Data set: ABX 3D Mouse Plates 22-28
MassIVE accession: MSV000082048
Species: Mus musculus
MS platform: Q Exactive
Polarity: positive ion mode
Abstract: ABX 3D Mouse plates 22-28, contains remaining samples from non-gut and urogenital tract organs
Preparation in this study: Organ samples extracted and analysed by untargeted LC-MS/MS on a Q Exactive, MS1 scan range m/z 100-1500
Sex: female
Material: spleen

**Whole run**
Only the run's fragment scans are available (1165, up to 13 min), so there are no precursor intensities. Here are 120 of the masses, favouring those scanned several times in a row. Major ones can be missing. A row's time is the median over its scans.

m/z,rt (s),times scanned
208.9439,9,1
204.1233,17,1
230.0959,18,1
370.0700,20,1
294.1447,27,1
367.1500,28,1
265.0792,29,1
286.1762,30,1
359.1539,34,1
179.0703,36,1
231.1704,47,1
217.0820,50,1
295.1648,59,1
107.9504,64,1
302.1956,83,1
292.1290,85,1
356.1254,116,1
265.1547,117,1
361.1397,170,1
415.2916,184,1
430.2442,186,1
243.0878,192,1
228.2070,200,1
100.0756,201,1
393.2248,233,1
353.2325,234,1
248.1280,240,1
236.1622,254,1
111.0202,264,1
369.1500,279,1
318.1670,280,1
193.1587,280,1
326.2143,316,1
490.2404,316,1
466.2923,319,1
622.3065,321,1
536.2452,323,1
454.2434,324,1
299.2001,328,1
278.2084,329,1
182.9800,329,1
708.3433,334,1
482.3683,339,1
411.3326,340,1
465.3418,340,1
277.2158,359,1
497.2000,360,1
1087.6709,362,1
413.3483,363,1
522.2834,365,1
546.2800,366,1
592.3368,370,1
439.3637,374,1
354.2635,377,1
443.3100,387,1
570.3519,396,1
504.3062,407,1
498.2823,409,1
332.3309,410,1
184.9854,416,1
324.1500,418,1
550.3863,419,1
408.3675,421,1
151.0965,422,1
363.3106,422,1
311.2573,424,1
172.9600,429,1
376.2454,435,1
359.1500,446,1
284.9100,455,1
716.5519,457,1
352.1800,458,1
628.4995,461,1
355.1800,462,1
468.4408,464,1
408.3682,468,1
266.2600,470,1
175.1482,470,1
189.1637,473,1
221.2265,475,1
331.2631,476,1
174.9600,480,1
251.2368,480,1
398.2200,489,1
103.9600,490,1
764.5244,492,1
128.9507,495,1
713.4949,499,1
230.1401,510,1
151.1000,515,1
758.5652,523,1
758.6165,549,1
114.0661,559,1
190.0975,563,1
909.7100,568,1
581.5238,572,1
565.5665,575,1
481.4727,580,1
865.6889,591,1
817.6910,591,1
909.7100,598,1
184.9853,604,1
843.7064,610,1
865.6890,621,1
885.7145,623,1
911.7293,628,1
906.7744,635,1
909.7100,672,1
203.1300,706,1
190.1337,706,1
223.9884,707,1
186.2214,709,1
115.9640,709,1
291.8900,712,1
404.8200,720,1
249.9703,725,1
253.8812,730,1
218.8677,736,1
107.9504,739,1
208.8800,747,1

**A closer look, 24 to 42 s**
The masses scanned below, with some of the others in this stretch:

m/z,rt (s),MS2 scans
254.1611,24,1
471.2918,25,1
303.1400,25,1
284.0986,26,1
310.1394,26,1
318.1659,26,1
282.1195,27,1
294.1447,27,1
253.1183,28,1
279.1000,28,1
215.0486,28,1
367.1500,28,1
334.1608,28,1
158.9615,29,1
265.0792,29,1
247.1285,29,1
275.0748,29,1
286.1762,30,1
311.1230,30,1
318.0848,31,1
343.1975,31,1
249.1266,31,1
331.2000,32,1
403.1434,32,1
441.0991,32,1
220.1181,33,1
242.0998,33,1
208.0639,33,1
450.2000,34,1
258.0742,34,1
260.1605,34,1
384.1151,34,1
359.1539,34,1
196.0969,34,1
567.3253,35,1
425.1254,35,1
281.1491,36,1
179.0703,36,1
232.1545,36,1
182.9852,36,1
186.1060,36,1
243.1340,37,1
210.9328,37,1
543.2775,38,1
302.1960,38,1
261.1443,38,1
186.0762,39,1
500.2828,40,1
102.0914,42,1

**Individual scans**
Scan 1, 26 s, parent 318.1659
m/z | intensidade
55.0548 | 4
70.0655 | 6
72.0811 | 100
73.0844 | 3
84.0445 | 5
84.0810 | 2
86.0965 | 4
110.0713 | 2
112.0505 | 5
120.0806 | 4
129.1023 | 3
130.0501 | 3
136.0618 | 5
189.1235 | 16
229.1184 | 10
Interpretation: Likely formula C13H23N3O6 ([M+H]+, ion C13H24N3O6+). (p = 0.98).
Peaks: m/z 229.1184 C10H17N2O4+ (loss of C3H7NO2); m/z 189.1235 C8H17N2O3+; m/z 120.0806 C8H10N+; m/z 112.0505 C4H6N3O+; m/z 84.0445 C4H6NO+; m/z 72.0811 C4H10N+; m/z 70.0655 C4H8N+

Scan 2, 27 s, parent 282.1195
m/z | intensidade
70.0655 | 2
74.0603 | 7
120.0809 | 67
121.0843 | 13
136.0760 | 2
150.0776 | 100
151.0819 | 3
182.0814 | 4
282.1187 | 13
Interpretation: Composition C11H16N5O4+; not identified further. (p = 1.00).
Peaks: m/z 282.1187 C11H16N5O4+ precursor; m/z 150.0776 C6H8N5+; m/z 120.0809 C8H10N+; m/z 74.0603 C3H8NO+

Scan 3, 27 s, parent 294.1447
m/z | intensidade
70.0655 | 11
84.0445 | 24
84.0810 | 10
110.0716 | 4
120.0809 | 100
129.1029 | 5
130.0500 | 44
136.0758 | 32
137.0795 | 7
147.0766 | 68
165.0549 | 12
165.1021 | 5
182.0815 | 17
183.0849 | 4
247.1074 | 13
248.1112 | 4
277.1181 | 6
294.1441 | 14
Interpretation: Formula C14H19N3O4, ion [M+H]+. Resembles Phe-Gln (NC(=O)CCC(NC(=O)C(N)Cc1ccccc1)C(=O)O) but not peak for peak; possibly an isomer.
Peaks: m/z 294.1441 C14H20N3O4+ precursor; m/z 147.0766 C5H11N2O3+; m/z 136.0758 C8H10NO+; m/z 130.0500 C5H8NO3+; m/z 129.1029 C6H13N2O+; m/z 120.0809 C8H10N+; m/z 84.0445 C4H6NO+

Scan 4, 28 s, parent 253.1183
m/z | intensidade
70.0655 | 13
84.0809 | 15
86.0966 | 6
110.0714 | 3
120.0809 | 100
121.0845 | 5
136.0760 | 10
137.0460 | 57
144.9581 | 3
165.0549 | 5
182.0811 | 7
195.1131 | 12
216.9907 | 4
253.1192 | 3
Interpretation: Tentatively H-Phe-Ser-OH, NC(Cc1ccccc1)C(=O)NC(CO)C(=O)O or a related isomer (C12H16N2O4, [M+H]+). (p = 0.52).
Structure candidates for C12H16N2O4 [M+H]+, most likely first: H-Phe-Ser-OH, NC(Cc1ccccc1)C(=O)NC(CO)C(=O)O 0.40; CC(N)C(=O)NC(Cc1ccc(O)cc1)C(=O)O 0.07; not listed 0.53
Peaks: m/z 253.1192 C12H17N2O4+ precursor; m/z 195.1131 C10H15N2O2+ (loss of C2H2O2); m/z 182.0811 C9H12NO3+ (loss of C3H5NO); m/z 165.0549 C9H9O3+ (loss of C3H8N2O); m/z 136.0760 C8H10NO+; m/z 120.0809 C8H10N+; m/z 86.0966 C5H12N+; m/z 84.0809 C5H10N+; m/z 70.0655 C4H8N+

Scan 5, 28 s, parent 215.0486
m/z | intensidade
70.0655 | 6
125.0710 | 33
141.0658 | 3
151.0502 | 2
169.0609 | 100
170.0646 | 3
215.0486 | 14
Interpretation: Best ion formula, uncertain: C8H11N2O3S+. (p = 0.80).
Peaks: m/z 215.0486 C8H11N2O3S+ precursor; m/z 169.0609 C7H9N2O3+ (loss of CH2S); m/z 125.0710 C6H9N2O+ (loss of C2H2O2S); m/z 70.0655 C4H8N+

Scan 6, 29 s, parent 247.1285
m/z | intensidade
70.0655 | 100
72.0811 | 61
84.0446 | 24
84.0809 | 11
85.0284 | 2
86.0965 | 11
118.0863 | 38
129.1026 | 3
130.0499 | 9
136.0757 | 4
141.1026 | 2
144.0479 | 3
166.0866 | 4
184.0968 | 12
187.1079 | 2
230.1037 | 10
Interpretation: Likely formula C10H18N2O5 ([M+H]+, ion C10H19N2O5+). (p = 0.97). Likely class: Carboxylic acids and derivatives.
Structure candidates for C10H18N2O5 [M+H]+, most likely first: gamma-glutamylvaline, CC(C)C(NC(=O)CCC(N)C(=O)O)C(=O)O 0.47; H-glu-val-oh, CC(C)C(NC(=O)C(N)CCC(=O)O)C(=O)O 0.06; 2-amino-5-[[(1S)-1-carboxybutyl]amino]-5-oxopentanoic acid, CCCC(NC(=O)CCC(N)C(=O)O)C(=O)O 0.05; not listed 0.42
Peaks: m/z 184.0968 C9H14NO3+ (loss of CH5NO2); m/z 166.0866 C9H12NO2+; m/z 136.0757 C8H10NO+; m/z 130.0499 C5H8NO3+; m/z 118.0863 C5H12NO2+; m/z 86.0965 C5H12N+; m/z 84.0809 C5H10N+; m/z 84.0446 C4H6NO+; m/z 72.0811 C4H10N+; m/z 70.0655 C4H8N+

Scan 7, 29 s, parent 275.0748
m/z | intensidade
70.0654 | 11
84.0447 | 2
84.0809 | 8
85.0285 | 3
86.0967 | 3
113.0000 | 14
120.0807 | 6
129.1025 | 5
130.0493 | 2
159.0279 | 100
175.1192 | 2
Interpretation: Likely formula C10H12N4O4 ([M+Na]+, ion C10H12N4NaO4+). (p = 0.94).
Structure candidates for C10H12N4O4 [M+Na]+, most likely first: Deoxyinosine, O=c1[nH]cnc2c1ncn2C1CC(O)C(CO)O1 0.26; not listed 0.74
Peaks: m/z 159.0279 C5H4N4NaO+; m/z 120.0807 C8H10N+; m/z 84.0809 C5H10N+; m/z 70.0654 C4H8N+

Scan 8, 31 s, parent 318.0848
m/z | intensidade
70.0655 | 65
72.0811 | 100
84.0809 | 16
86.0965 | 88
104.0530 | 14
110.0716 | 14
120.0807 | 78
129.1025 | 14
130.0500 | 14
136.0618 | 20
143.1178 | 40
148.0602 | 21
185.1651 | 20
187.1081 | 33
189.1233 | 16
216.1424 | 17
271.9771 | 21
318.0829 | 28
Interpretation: Best ion formula, uncertain: C13H17KN3O4+. Another ion of the same compound would help confirm this. (p = 0.63).
Peaks: m/z 318.0829 C13H17KN3O4+ precursor; m/z 187.1081 C8H15N2O3+; m/z 148.0602 C5H10NO4+; m/z 143.1178 C7H15N2O+; m/z 130.0500 C5H8NO3+; m/z 129.1025 C6H13N2O+; m/z 120.0807 C8H10N+; m/z 110.0716 C5H8N3+; m/z 86.0965 C5H12N+; m/z 84.0809 C5H10N+; m/z 72.0811 C4H10N+; m/z 70.0655 C4H8N+

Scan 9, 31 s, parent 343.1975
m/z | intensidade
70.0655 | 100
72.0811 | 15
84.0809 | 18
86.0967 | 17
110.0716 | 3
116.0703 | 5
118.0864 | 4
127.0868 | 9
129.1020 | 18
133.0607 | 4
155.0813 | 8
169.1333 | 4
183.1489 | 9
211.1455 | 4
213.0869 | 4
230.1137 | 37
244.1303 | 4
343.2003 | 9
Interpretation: Likely formula C15H26N4O5 ([M+H]+, ion C15H27N4O5+). (p = 0.96).
Peaks: m/z 343.2003 C15H27N4O5+ precursor; m/z 244.1303 C10H18N3O4+ (loss of C5H9NO); m/z 230.1137 C9H16N3O4+; m/z 213.0869 C9H13N2O4+; m/z 183.1489 C10H19N2O+; m/z 155.0813 C7H11N2O2+; m/z 133.0607 C4H9N2O3+; m/z 129.1020 C6H13N2O+; m/z 127.0868 C6H11N2O+; m/z 116.0703 C5H10NO2+; m/z 86.0967 C5H12N+; m/z 84.0809 C5H10N+; m/z 72.0811 C4H10N+; m/z 70.0655 C4H8N+

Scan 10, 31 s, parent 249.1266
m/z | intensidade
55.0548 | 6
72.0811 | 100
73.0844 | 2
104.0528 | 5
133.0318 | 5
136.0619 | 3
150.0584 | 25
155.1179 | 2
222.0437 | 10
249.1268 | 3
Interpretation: Level 2: C10H20N2O3S | [M+H]+ | OC(=O)C(CCSC)NC(=O)C(N)C(C)C.
Peaks: m/z 249.1268 C10H21N2O3S+ precursor; m/z 155.1179 C8H15N2O+ (loss of C2H6O2S); m/z 150.0584 C5H12NO2S+ (piece *NC(CCSC)C(=O)O); m/z 133.0318 C5H9O2S+ (piece *C(CCSC)C(=O)O); m/z 104.0528 C4H10NS+; m/z 72.0811 C4H10N+ valine immonium; m/z 55.0548 C4H7+

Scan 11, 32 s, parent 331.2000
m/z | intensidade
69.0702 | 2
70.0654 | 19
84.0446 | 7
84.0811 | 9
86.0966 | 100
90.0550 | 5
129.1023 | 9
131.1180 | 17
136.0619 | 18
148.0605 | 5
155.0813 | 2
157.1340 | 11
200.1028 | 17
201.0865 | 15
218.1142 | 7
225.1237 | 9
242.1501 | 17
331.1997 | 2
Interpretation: Candidate ion formulas, none certain: C19H27N2O3+, score 0.15. Low-mass fragments fit 157.1340 C8H17N2O+, 136.0619 C5H6N5+, 131.1180 C6H15N2O+, 129.1023 C6H13N2O+, 90.0550 C3H8NO2+, 86.0966 C5H12N+, 84.0811 C5H10N+, 84.0446 C4H6NO+, 70.0654 C4H8N+. Commonly read as 136.0619 (protonated adenine), 86.0966 (leucine or isoleucine immonium), 70.0654 (proline immonium), though other structures fit.

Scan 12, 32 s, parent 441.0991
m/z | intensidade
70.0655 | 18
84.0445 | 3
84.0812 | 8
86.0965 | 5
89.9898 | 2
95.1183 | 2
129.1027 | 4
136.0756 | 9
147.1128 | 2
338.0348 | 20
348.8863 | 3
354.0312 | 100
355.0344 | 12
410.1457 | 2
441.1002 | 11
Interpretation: Candidate ion formulas, none certain: C14H21N2O14+, score 0.67; C15H25N2O9S2+, score 0.33. Top candidate: [M+H]+ of C14H20N2O14. If C14H21N2O14+: fragments: 354.0312 C10H12NO13+, 338.0348 C10H12NO12+, 136.0756 C8H10NO+, 86.0965 C5H12N+, 84.0812 C5H10N+, 70.0655 C4H8N+.

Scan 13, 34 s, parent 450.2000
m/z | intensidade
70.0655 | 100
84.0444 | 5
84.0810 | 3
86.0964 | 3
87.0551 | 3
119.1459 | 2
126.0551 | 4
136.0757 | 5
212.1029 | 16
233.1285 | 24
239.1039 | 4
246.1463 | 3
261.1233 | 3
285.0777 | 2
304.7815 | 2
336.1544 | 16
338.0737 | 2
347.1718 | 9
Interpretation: Low-mass fragments fit 136.0757 C8H10NO+, 70.0655 C4H8N+. Commonly read as 70.0655 (proline immonium), though other structures fit.

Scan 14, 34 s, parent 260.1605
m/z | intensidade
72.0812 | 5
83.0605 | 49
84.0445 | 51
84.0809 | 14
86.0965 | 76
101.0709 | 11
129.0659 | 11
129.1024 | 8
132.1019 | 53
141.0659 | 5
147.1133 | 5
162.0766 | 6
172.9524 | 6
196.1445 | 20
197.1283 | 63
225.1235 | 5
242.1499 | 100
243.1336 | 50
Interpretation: Likely formula C11H21N3O4 ([M+H]+, ion C11H22N3O4+). (p = 0.98). Likely class: Carboxylic acids and derivatives.
Structure candidates for C11H21N3O4 [M+H]+, most likely first: Gln-Ile, CCC(C)C(NC(=O)C(N)CCC(N)=O)C(=O)O 0.10; Gln-Leu, CC(C)CC(NC(=O)C(N)CCC(N)=O)C(=O)O 0.06; not listed 0.84
Peaks: m/z 243.1336 C11H19N2O4+ (loss of NH3); m/z 242.1499 C11H20N3O3+ (loss of H2O); m/z 225.1235 C11H17N2O3+ (loss of H2O + NH3); m/z 197.1283 C10H17N2O2+ (loss of CH5NO2); m/z 196.1445 C10H18N3O+ (loss of CH2O2 + H2O); m/z 162.0766 C6H12NO4+ (loss of C5H10N2); m/z 147.1133 C6H15N2O2+; m/z 141.0659 C6H9N2O2+; m/z 132.1019 C6H14NO2+; m/z 129.1024 C6H13N2O+; m/z 129.0659 C5H9N2O2+; m/z 101.0709 C4H9N2O+; m/z 86.0965 C5H12N+; m/z 84.0809 C5H10N+; m/z 84.0445 C4H6NO+; m/z 83.0605 C4H7N2+; m/z 72.0812 C4H10N+

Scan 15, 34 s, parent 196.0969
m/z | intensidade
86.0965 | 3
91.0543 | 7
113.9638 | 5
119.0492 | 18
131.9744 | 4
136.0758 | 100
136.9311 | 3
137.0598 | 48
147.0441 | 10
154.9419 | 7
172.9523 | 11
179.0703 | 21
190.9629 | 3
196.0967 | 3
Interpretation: [M+H]+, C10H13NO3, COC(=O)C(N)Cc1ccc(O)cc1, Tyrosine methyl ester [level 2].
Peaks: m/z 196.0967 C10H14NO3+ precursor; m/z 179.0703 C10H11O3+ (loss of NH3); m/z 147.0441 C9H7O2+; m/z 137.0598 C8H9O2+ (loss of C2H5NO); m/z 136.0758 C8H10NO+ tyrosine immonium; m/z 119.0492 C8H7O+ (loss of C2H7NO2); m/z 91.0543 C7H7+ benzyl/tropylium

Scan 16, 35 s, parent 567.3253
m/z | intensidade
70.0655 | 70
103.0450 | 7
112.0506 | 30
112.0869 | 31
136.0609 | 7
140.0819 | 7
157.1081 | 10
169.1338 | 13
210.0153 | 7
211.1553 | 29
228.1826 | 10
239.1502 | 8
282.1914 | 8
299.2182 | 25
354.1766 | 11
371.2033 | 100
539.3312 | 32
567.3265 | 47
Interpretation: Mass differences fit CO to 539.3312. Low-mass fragments fit 169.1338 C9H17N2O+, 157.1081 C6H13N4O+, 140.0819 C6H10N3O+, 112.0869 C5H10N3+, 112.0506 C4H6N3O+, 70.0655 C4H8N+. Commonly read as 70.0655 (proline immonium), though other structures fit.

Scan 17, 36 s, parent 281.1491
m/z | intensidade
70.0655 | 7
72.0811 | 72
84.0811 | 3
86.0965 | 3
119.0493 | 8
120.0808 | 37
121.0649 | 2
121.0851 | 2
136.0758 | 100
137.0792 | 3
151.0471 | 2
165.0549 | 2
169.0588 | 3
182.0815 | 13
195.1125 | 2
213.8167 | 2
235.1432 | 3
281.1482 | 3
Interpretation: Likely formula C14H20N2O4 ([M+H]+, ion C14H21N2O4+). (p = 0.99).
Structure candidates for C14H20N2O4 [M+H]+, most likely first: Val-Tyr, CC(C)C(N)C(=O)NC(Cc1ccc(O)cc1)C(=O)O 0.17; Tyrosyl-Valine, CC(C)C(NC(=O)C(N)Cc1ccc(O)cc1)C(=O)O 0.04; not listed 0.79
Peaks: m/z 281.1482 C14H21N2O4+ precursor; m/z 182.0815 C9H12NO3+ (loss of C5H9NO); m/z 136.0758 C8H10NO+; m/z 120.0808 C8H10N+; m/z 119.0493 C8H7O+; m/z 72.0811 C4H10N+; m/z 70.0655 C4H8N+

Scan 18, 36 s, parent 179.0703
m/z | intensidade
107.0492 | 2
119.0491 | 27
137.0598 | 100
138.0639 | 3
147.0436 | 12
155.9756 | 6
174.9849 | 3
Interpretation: Elutes with scan 15, and together they fit one molecule, C10H13NO3, as [M+H]+ there and [M+H-NH3]+ here. So this ion is probably C10H11O3+.
Peaks: m/z 147.0436 C9H7O2+ (loss of CH4O); m/z 137.0598 C8H9O2+ (loss of C2H2O); m/z 119.0491 C8H7O+ (loss of C2H4O2)

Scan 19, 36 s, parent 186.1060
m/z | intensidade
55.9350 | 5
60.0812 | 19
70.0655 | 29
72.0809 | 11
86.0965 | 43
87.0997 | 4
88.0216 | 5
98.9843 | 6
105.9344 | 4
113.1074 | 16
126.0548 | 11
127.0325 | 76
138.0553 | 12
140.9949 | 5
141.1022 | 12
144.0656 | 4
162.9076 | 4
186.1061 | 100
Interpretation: Composition C8H16N3S+; not identified further. (p = 0.99).
Structure candidates for C8H16N3S [M]+, most likely first: C[N+](C)(C)CCc1csc(N)n1 (in silico) 0.07; C[N+](C)(C)CCSc1ncc[nH]1 (in silico) 0.06; not listed 0.87
Peaks: m/z 186.1061 C8H16N3S+ precursor; m/z 127.0325 C5H7N2S+ (loss of C3H9N); m/z 113.1074 C6H13N2+ (loss of C2H3NS); m/z 88.0216 C3H6NS+ (loss of C5H10N2); m/z 86.0965 C5H12N+; m/z 72.0809 C4H10N+; m/z 70.0655 C4H8N+; m/z 60.0812 C3H10N+

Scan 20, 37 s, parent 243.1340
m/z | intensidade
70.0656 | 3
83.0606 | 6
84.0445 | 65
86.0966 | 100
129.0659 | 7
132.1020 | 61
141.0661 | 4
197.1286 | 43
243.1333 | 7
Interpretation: Elutes with scan 14, and the two masses fit one molecule, C11H21N3O4, as [M+H]+ there and [M+H-NH3]+ here. So this ion is probably C11H19N2O4+.
Peaks: m/z 243.1333 C11H19N2O4+ precursor; m/z 197.1286 C10H17N2O2+ (loss of CH2O2); m/z 132.1020 C6H14NO2+; m/z 129.0659 C5H9N2O2+; m/z 86.0966 C5H12N+; m/z 84.0445 C4H6NO+; m/z 70.0656 C4H8N+

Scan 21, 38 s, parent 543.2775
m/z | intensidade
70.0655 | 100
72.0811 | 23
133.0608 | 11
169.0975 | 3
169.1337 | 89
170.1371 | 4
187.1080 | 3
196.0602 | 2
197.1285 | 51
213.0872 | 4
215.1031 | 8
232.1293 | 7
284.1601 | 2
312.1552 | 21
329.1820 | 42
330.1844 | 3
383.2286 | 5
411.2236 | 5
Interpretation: Likely formula C23H38N6O9 ([M+H]+, ion C23H39N6O9+). (p = 1.00). Likely class: Polypeptides.
Structure candidates for C23H38N6O9 [M+H]+, most likely first: CC(C)C(N)C(=O)NC(CC(=O)O)C(=O)N1CCCC1C(=O)NC(C(=O)NC(CC(N)=O)C(=O)O)C(C)C (in silico) 0.20; not listed 0.80
Peaks: m/z 411.2236 C19H31N4O6+; m/z 312.1552 C14H22N3O5+; m/z 232.1293 C9H18N3O4+; m/z 213.0872 C9H13N2O4+; m/z 197.1285 C10H17N2O2+; m/z 169.1337 C9H17N2O+; m/z 133.0608 C4H9N2O3+; m/z 72.0811 C4H10N+; m/z 70.0655 C4H8N+

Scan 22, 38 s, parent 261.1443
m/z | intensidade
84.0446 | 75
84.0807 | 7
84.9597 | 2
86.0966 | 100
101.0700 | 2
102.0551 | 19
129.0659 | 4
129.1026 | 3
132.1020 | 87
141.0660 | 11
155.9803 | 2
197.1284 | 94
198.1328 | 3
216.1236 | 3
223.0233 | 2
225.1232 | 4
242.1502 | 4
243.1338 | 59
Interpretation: Likely formula C11H20N2O5 ([M+H]+, ion C11H21N2O5+). (p = 0.98).
Structure candidates for C11H20N2O5 [M+H]+, most likely first: Glu-Leu, CC(C)CC(NC(=O)C(N)CCC(=O)O)C(=O)O 0.50; glutamylisoleucine, CCC(C)C(NC(=O)C(N)CCC(=O)O)C(=O)O 0.04; not listed 0.46
Peaks: m/z 243.1338 C11H19N2O4+ (loss of H2O); m/z 197.1284 C10H17N2O2+ (loss of CH2O2 + H2O); m/z 141.0660 C6H9N2O2+; m/z 132.1020 C6H14NO2+; m/z 129.0659 C5H9N2O2+; m/z 102.0551 C4H8NO2+; m/z 86.0966 C5H12N+; m/z 84.0807 C5H10N+; m/z 84.0446 C4H6NO+

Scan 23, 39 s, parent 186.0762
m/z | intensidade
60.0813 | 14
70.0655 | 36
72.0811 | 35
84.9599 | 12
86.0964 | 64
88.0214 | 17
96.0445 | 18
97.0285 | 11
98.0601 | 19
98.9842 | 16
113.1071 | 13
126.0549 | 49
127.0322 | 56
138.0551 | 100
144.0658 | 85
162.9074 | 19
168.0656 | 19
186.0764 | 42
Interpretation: Composition C8H12NO4+; not identified further. (p = 1.00).
Structure candidates, most likely first: N-acetylglucosamine, CC(=O)NC1C(O)OC(CO)C(O)C1O as [M+H-2H2O]+ 0.25; CC(=O)NC1C2OCC(O2)C(O)C1O as [M+H-H2O]+ 0.12; N-Acetyl-D-Mannosamine, CC(=O)NC(C=O)C(O)C(O)C(O)CO as [M+H-2H2O]+ 0.10; not listed 0.53
Peaks: m/z 186.0764 C8H12NO4+ precursor; m/z 168.0656 C8H10NO3+ (loss of H2O); m/z 144.0658 C6H10NO3+ (loss of C2H2O); m/z 138.0551 C7H8NO2+ (loss of CH4O2); m/z 126.0549 C6H8NO2+ (loss of C2H4O2); m/z 98.0601 C5H8NO+ (loss of C3H4O3); m/z 97.0285 C5H5O2+ (loss of C3H7NO2); m/z 96.0445 C5H6NO+ (loss of C3H6O3); m/z 86.0964 C5H12N+ (loss of C3O4); m/z 72.0811 C4H10N+; m/z 70.0655 C4H8N+

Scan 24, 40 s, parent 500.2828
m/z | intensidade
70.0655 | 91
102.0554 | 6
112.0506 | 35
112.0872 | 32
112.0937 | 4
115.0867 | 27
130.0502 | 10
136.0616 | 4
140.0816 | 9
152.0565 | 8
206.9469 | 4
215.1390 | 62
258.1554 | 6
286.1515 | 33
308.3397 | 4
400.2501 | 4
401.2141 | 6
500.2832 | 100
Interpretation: Low-mass fragments fit 140.0816 C6H10N3O+, 130.0502 C5H8NO3+, 115.0867 C5H11N2O+, 112.0506 C4H6N3O+, 102.0554 C4H8NO2+, 70.0655 C4H8N+. Commonly read as 70.0655 (proline immonium), though other structures fit.

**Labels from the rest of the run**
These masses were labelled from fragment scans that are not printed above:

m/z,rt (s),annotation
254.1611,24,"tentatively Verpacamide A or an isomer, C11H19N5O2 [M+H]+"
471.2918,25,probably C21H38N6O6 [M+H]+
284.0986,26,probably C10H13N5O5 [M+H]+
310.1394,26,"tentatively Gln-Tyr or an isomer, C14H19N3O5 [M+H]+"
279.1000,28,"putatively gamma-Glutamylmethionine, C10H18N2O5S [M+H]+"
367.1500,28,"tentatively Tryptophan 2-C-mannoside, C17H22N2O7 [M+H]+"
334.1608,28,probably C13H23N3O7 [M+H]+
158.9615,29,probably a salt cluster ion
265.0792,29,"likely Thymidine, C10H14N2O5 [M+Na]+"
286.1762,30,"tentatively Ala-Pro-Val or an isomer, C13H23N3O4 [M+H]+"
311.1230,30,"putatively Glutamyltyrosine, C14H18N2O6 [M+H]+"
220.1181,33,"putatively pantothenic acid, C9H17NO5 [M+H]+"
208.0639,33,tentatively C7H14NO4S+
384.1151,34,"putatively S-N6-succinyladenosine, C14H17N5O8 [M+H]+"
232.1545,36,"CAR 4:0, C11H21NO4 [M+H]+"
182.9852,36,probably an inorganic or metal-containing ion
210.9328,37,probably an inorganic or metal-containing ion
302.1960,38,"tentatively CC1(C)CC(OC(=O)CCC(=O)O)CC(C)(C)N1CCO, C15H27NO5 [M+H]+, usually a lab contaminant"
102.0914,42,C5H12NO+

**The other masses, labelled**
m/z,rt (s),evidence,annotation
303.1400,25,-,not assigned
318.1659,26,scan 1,probably C13H23N3O6 [M+H]+
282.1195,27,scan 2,C11H16N5O4+
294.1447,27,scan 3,"tentatively Phe-Gln or an isomer, C14H19N3O4 [M+H]+"
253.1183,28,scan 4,"tentatively H-Phe-Ser-OH or an isomer, C12H16N2O4 [M+H]+"
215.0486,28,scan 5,tentatively C8H11N2O3S+
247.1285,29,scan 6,probably C10H18N2O5 [M+H]+
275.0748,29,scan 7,probably C10H12N4O4 [M+Na]+
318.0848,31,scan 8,tentatively C13H17KN3O4+
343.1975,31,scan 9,probably C15H26N4O5 [M+H]+
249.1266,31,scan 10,"putatively CSCCC(NC(=O)C(N)C(C)C)C(=O)O, C10H20N2O3S [M+H]+"
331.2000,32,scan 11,not assigned
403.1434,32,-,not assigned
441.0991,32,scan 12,not assigned
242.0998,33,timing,probably [M+Na]+ of the molecule that gives 220.1181 (putatively pantothenic acid)
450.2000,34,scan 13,not assigned
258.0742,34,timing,probably [M+K]+ of the molecule that gives 220.1181 (putatively pantothenic acid)
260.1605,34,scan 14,probably C11H21N3O4 [M+H]+
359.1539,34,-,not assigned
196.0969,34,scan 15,"putatively Tyrosine methyl ester, C10H13NO3 [M+H]+"
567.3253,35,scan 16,not assigned
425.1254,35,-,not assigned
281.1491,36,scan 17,probably C14H20N2O4 [M+H]+
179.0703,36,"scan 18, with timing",probably [M+H-NH3]+ of the molecule that gives 196.0969 (putatively Tyrosine methyl ester)
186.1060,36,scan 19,C8H16N3S+
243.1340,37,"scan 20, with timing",probably [M+H-NH3]+ of the molecule that gives 260.1605 (C11H21N3O4)
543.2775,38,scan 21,probably C23H38N6O9 [M+H]+
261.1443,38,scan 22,probably C11H20N2O5 [M+H]+
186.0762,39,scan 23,C8H12NO4+
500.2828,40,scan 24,not assigned

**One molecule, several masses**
- At 33 s, 3 masses probably come from one molecule, putatively pantothenic acid (C9H17NO5): 220.1181 [M+H]+, 242.0998 [M+Na]+ and 258.0742 [M+K]+.
- At 34 s, 2 masses probably come from one molecule, C11H21N3O4: 260.1605 [M+H]+ and 243.1340 [M+H-NH3]+.
- At 34 s, 2 masses probably come from one molecule, putatively Tyrosine methyl ester (C10H13NO3): 196.0969 [M+H]+ and 179.0703 [M+H-NH3]+.